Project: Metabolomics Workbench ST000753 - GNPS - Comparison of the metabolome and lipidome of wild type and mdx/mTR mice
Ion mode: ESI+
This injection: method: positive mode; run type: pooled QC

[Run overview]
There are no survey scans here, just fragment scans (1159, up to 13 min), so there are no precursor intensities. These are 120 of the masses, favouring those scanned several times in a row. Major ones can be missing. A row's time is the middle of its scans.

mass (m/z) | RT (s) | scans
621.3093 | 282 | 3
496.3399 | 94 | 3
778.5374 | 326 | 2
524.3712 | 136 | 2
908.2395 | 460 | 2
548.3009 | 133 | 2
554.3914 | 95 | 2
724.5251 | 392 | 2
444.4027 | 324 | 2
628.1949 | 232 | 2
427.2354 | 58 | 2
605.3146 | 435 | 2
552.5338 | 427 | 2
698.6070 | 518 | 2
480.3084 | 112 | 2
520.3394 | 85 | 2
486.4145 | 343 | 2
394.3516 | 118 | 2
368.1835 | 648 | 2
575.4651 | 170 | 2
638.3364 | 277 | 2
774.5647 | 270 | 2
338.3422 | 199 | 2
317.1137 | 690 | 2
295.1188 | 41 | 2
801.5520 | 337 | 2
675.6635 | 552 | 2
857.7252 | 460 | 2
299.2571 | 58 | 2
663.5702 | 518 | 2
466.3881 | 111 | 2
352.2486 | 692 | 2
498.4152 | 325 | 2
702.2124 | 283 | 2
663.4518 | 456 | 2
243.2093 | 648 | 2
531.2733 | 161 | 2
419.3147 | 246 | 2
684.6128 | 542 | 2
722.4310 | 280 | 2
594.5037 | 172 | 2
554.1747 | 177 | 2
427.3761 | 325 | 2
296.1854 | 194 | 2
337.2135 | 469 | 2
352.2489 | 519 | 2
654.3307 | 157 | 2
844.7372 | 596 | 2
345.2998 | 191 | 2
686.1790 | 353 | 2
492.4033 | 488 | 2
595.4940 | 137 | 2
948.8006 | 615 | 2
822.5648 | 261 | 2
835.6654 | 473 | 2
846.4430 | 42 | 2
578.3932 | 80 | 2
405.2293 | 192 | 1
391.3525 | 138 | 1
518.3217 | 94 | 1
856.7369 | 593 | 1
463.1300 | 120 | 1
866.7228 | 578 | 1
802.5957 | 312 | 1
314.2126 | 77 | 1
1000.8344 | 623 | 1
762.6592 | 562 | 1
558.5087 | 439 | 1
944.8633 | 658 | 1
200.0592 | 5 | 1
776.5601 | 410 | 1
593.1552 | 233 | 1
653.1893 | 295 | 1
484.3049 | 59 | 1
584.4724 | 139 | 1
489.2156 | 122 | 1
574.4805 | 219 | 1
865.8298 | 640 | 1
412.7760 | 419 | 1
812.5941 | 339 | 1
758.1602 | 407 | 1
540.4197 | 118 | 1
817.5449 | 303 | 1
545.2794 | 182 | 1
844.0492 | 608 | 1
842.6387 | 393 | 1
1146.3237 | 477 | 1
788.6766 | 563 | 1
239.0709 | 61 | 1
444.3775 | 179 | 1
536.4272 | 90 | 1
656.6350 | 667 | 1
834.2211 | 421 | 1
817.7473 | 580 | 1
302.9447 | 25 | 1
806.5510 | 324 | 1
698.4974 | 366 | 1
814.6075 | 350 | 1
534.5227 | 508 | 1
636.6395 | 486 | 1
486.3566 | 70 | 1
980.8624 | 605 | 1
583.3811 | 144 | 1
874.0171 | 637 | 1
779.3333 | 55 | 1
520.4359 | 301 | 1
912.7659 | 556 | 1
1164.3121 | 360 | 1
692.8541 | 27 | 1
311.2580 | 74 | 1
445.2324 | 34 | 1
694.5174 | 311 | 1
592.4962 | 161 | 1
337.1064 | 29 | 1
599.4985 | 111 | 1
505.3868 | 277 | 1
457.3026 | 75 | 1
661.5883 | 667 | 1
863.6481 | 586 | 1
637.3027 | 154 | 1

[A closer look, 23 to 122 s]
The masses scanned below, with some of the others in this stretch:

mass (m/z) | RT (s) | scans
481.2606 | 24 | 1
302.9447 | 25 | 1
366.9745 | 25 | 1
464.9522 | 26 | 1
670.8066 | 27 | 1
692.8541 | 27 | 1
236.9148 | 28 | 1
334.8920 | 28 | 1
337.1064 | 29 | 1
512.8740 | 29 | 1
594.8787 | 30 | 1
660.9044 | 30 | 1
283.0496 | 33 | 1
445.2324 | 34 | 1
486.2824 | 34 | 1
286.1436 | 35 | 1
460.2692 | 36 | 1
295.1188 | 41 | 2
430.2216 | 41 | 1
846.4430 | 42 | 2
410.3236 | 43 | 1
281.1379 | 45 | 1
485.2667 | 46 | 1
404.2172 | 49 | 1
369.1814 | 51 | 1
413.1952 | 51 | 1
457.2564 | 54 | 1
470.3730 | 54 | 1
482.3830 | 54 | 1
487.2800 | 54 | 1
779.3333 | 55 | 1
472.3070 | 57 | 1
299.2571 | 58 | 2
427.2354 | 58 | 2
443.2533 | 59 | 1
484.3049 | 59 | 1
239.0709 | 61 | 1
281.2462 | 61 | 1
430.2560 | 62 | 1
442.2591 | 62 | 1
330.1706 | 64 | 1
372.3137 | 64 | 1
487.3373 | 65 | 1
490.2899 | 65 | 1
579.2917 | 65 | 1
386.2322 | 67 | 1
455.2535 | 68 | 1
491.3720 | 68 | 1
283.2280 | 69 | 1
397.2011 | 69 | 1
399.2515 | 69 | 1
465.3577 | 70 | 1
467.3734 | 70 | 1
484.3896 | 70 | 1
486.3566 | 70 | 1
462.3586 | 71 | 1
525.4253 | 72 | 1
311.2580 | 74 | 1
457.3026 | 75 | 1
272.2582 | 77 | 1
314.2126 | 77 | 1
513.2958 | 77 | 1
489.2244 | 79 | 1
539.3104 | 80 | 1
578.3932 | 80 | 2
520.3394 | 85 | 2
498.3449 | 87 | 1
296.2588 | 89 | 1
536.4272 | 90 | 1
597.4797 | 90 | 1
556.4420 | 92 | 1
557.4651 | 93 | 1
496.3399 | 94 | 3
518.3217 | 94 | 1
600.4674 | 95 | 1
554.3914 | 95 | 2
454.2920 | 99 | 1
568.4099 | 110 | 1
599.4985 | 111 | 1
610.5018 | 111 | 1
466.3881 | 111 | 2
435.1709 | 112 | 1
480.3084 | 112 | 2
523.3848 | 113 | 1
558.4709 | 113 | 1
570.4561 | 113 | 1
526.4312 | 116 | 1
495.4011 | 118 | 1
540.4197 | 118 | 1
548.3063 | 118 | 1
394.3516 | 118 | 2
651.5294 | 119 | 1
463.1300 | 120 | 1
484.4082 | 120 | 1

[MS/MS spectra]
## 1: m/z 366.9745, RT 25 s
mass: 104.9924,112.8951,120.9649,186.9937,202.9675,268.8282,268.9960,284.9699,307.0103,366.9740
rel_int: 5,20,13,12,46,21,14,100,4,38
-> Likely inorganic or metal-containing ion.

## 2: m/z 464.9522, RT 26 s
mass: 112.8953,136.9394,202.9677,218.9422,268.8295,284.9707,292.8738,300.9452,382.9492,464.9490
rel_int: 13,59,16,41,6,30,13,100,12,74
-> Likely inorganic or metal-containing ion.

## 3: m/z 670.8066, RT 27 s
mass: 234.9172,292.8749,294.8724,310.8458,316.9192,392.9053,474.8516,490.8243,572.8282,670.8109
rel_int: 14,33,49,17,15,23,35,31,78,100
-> Likely inorganic or metal-containing ion.

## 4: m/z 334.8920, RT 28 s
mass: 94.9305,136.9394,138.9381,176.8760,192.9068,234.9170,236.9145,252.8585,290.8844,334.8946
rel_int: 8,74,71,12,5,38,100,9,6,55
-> Likely inorganic or metal-containing ion.

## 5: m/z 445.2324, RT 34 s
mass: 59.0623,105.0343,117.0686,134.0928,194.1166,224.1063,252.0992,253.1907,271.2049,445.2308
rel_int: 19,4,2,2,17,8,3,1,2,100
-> Composition C24H33N2O6+; not identified further. Another ion of the same compound would help confirm this.

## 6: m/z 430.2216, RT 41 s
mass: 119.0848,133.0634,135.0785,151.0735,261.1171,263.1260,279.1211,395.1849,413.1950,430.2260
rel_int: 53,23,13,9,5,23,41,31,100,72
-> Precursor loses NH3 to 413.1950, H2O + NH3 to 395.1849. Small ions: 119.0848 C9H11+. Formula: undetermined. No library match.

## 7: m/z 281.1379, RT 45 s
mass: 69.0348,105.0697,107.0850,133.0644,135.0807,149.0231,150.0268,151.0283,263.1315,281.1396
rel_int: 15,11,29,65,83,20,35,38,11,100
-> Precursor loses C6H10O4 to 135.0807. Fragments: 135.0807 C9H11O+, 133.0644 C9H9O+, 107.0850 C8H11+. C15H21O5+; most likely C15H20O5 as [M+H]+. No structure assigned.

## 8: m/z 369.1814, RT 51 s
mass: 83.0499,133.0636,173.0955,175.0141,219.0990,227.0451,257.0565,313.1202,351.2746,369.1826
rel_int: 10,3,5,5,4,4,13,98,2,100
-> Precursor loses C4H8 to 313.1202. Small ions: 83.0499 C5H7O+. Formula: undetermined. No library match.

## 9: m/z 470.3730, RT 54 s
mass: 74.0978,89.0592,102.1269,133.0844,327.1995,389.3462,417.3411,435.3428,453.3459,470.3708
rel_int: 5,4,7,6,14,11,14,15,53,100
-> Precursor loses NH3 to 453.3459. Small ions: 102.1269 C6H16N+, 89.0592 C4H9O2+. Formula: undetermined. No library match.

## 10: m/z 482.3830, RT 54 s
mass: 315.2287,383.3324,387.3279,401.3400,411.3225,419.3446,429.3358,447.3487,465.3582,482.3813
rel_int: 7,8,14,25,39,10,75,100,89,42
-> Precursor loses NH3 to 465.3582. C28H52NO5+; most likely C28H48O5 as [M+NH4]+. No structure assigned.

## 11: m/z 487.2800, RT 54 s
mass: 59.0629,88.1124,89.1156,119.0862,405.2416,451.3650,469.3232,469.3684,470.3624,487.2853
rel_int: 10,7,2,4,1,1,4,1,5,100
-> Small ions: 119.0862 C9H11+, 88.1124 C5H14N+. Formula: undetermined. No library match.

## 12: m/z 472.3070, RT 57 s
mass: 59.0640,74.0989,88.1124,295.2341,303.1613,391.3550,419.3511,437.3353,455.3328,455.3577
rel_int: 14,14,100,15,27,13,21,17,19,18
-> Small ions: 88.1124 C5H14N+. Formula: undetermined. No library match.

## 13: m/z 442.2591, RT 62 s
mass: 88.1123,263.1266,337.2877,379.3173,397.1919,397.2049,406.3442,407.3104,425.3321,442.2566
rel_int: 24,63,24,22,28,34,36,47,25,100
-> Small ions: 88.1123 C5H14N+. Formula: undetermined. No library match.

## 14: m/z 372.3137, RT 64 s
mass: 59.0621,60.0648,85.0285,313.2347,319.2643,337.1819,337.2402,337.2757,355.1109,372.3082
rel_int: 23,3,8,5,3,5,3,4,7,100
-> Precursor loses H2O + NH3 to 337.2757. Small ions: 85.0285 C4H5O2+. Formula: undetermined. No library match.

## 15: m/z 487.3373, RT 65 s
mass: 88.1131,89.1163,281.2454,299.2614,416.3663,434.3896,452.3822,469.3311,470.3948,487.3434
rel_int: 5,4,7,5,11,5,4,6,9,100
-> Formula: undetermined. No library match.

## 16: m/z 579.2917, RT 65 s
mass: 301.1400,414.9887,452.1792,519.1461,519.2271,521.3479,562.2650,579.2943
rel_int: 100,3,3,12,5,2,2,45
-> Tentative composition C32H44NaO8+. Another ion of the same compound would help confirm this.

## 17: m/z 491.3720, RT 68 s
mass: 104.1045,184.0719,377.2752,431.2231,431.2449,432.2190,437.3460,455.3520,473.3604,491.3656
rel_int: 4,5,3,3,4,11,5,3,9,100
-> Precursor loses H2O to 473.3604, 2 H2O to 455.3520. Formula: undetermined. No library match.

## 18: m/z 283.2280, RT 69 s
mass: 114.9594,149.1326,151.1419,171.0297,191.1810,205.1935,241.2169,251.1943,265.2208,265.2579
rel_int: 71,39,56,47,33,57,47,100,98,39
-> Precursor loses C2H2O to 241.2169. Small ions: 149.1326 C11H17+. Formula: undetermined. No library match.

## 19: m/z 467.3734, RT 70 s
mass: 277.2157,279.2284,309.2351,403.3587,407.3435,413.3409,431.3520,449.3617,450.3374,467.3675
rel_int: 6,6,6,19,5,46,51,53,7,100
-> Precursor loses H2O to 449.3617, 2 H2O to 431.3520, 3 H2O to 413.3409, CH2O2 + H2O to 403.3587. Candidate ion formulas, none certain: C28H51O5+ 0.82. If right, neutral C28H50O5, [M+H]+. Assuming C28H51O5+: fragments: 449.3617 C28H49O4+, 431.3520 C28H47O3+, 413.3409 C28H45O2+, 403.3587 C27H47O2+, 277.2157 C18H29O2+. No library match.

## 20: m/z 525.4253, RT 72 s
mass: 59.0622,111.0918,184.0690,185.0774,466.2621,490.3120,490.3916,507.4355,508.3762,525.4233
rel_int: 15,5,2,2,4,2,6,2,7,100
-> Small ions: 111.0918 C6H11N2+. Formula: undetermined. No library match.

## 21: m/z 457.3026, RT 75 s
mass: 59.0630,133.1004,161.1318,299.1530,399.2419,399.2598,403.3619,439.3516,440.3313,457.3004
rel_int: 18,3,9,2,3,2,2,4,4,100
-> Small ions: 161.1318 C12H17+, 133.1004 C10H13+. Formula: undetermined. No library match.

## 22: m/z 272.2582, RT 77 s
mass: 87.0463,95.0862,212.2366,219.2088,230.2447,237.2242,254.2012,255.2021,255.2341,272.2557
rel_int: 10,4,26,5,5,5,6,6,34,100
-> Precursor loses C2H4O2 to 212.2366. Formula: undetermined. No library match.

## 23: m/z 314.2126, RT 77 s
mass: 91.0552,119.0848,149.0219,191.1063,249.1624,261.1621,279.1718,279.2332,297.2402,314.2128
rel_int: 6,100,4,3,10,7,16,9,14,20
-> Small ions: 119.0848 C9H11+. Candidate ion formulas, none certain: C20H28NO2+ 0.26. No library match.

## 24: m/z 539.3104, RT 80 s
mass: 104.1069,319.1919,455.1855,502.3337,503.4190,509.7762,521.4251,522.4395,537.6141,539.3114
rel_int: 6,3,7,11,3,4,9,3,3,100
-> Small ions: 104.1069 C5H14NO+. Formula: undetermined. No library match.

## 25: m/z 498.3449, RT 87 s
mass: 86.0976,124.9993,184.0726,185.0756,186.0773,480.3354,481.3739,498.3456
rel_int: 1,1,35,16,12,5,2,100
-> Precursor loses H2O to 480.3354. Tentative composition C24H51NO7P+. Likely class: Glycerophospholipids. What was isolated is the M+2 isotope of that ion.

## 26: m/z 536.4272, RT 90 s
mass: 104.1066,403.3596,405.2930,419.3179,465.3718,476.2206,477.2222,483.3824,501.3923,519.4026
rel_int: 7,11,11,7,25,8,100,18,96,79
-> Precursor loses NH3 to 519.4026, H2O + NH3 to 501.3923. Small ions: 104.1066 C5H14NO+. Formula: undetermined. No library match.

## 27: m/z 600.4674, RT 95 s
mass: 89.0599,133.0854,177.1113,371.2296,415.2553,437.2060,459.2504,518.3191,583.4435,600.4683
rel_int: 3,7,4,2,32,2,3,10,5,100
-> Precursor loses NH3 to 583.4435. Fragments: 583.4435 C30H63O10+, 415.2553 C18H39O10+, 133.0854 C6H13O3+. [M+NH4]+ of C30H62O10; a weak lead is Polidocanol, CCCCCCCCCCCCOCCOCCOCCOCCOCCOCCOCCOCCOCCO or something close to it. Likely class: Organooxygen compounds.

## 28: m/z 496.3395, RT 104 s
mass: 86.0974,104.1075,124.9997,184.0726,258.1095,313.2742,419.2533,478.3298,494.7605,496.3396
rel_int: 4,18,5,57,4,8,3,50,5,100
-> Lipid: LPC 16:0 (C24H50NO7P, [M+H]+).

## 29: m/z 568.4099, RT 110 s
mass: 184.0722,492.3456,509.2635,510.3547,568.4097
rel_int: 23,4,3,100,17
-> Candidate ion formulas, none certain: C34H54N3O4+ 0.11. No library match.

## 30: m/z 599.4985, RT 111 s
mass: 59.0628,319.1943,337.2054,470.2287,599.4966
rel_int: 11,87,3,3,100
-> Tentative composition C34H67N2O6+. Another ion of the same compound would help confirm this.

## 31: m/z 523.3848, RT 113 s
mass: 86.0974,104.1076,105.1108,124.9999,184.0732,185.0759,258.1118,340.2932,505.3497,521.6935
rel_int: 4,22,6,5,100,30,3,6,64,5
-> Small ions: 104.1076 C5H14NO+. Candidate ion formulas, none certain: C26H56N2O6P+ 0.08. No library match.

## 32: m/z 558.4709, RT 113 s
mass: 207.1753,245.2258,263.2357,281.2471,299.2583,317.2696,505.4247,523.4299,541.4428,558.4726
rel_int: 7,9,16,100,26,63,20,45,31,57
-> Precursor loses NH3 to 541.4428. Assigned ions: 541.4428 C32H61O6+, 317.2696 C18H37O4+, 299.2583 C18H35O3+, 281.2471 C18H33O2+. Tentative composition C32H64NO6+.

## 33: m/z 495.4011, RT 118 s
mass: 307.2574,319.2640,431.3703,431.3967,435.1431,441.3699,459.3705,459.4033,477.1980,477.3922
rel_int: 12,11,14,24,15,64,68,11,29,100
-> Precursor loses H2O to 477.3922, 3 H2O to 441.3699. Formula: undetermined. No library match.

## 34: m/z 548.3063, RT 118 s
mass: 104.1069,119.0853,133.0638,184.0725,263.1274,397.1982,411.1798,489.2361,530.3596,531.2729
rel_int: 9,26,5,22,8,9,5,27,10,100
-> Small ions: 119.0853 C9H11+, 104.1069 C5H14NO+. Formula: undetermined. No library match.

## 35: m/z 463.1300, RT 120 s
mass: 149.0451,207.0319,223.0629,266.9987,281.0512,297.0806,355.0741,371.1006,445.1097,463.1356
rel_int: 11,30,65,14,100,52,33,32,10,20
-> Likely siloxane background ion.

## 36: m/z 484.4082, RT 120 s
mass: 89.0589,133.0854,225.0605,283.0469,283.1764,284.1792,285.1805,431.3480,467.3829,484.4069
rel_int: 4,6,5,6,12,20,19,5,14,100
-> Precursor loses NH3 to 467.3829. Small ions: 89.0589 C4H9O2+. Formula: undetermined. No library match.

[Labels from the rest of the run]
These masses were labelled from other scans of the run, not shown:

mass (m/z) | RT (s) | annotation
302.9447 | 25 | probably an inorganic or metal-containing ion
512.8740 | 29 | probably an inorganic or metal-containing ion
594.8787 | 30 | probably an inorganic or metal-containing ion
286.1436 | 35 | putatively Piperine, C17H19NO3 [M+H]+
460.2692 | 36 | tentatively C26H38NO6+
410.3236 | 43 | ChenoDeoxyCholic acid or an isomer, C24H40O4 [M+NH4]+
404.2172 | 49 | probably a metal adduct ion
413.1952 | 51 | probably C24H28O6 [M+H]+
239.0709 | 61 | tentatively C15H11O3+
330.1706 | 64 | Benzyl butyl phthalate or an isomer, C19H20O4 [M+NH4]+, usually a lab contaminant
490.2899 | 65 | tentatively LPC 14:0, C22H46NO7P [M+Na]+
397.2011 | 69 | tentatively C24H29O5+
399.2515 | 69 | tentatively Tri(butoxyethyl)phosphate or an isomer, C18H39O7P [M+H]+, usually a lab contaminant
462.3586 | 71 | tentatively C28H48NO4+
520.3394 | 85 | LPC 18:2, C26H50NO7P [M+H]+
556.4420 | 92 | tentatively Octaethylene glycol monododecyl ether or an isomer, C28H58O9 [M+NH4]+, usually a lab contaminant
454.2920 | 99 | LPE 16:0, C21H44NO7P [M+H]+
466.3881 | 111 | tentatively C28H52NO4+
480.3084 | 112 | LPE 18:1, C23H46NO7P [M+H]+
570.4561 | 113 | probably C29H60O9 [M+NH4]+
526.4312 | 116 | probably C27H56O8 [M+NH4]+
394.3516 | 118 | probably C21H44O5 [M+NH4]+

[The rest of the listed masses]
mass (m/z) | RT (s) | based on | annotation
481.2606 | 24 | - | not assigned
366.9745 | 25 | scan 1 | probably an inorganic or metal-containing ion
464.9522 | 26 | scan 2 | probably an inorganic or metal-containing ion
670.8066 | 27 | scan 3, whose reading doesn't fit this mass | not assigned
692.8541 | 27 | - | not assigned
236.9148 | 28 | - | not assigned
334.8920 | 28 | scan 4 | probably an inorganic or metal-containing ion
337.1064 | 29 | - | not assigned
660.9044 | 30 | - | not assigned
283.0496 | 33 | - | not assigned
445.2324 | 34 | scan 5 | probably C24H33N2O6+
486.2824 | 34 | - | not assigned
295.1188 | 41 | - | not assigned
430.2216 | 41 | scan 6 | not assigned
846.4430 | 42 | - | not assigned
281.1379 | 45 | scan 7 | probably C15H20O5 [M+H]+
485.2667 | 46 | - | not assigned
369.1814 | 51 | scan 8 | not assigned
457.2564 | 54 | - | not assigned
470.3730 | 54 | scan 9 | not assigned
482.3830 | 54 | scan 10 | probably C28H48O5 [M+NH4]+
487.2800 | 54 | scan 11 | not assigned
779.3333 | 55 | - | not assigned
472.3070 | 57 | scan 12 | not assigned
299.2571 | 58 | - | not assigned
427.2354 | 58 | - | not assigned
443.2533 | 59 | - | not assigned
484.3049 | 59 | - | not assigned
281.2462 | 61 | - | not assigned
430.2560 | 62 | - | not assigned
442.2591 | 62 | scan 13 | not assigned
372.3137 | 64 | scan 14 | not assigned
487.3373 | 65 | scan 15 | not assigned
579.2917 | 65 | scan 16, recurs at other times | tentatively C32H44NaO8+ (perhaps background, or a peak's tail)
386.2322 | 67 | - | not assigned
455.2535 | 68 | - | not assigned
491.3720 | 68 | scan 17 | not assigned
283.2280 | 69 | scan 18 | not assigned
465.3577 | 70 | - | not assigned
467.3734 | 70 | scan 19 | not assigned
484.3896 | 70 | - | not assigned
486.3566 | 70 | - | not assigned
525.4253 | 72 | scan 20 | not assigned
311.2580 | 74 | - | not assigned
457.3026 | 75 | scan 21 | not assigned
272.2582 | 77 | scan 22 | not assigned
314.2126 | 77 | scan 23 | not assigned
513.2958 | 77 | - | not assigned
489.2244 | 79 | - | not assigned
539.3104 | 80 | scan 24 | not assigned
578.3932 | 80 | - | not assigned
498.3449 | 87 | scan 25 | perhaps an isotope peak of C24H51NO7P+
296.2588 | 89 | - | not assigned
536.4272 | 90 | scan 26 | not assigned
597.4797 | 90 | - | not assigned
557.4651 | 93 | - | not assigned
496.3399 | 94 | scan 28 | LPC 16:0, C24H50NO7P [M+H]+
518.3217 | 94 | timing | probably [M+Na]+ of the molecule that gives 496.3399 (LPC 16:0)
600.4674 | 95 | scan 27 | tentatively Polidocanol or an isomer, C30H62O10 [M+NH4]+, usually a lab contaminant
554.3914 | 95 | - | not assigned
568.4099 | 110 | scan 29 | not assigned
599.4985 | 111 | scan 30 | tentatively C34H67N2O6+
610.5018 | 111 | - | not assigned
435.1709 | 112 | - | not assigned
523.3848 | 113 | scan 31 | not assigned
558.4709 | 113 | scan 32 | tentatively C32H64NO6+
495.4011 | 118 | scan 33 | not assigned
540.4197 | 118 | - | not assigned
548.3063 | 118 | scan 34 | not assigned
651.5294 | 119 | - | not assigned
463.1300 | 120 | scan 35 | probably a siloxane background ion
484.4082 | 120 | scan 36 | not assigned

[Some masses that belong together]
- At 94 s, 2 masses probably come from one molecule, LPC 16:0 (C24H50NO7P): 496.3399 [M+H]+ and 518.3217 [M+Na]+.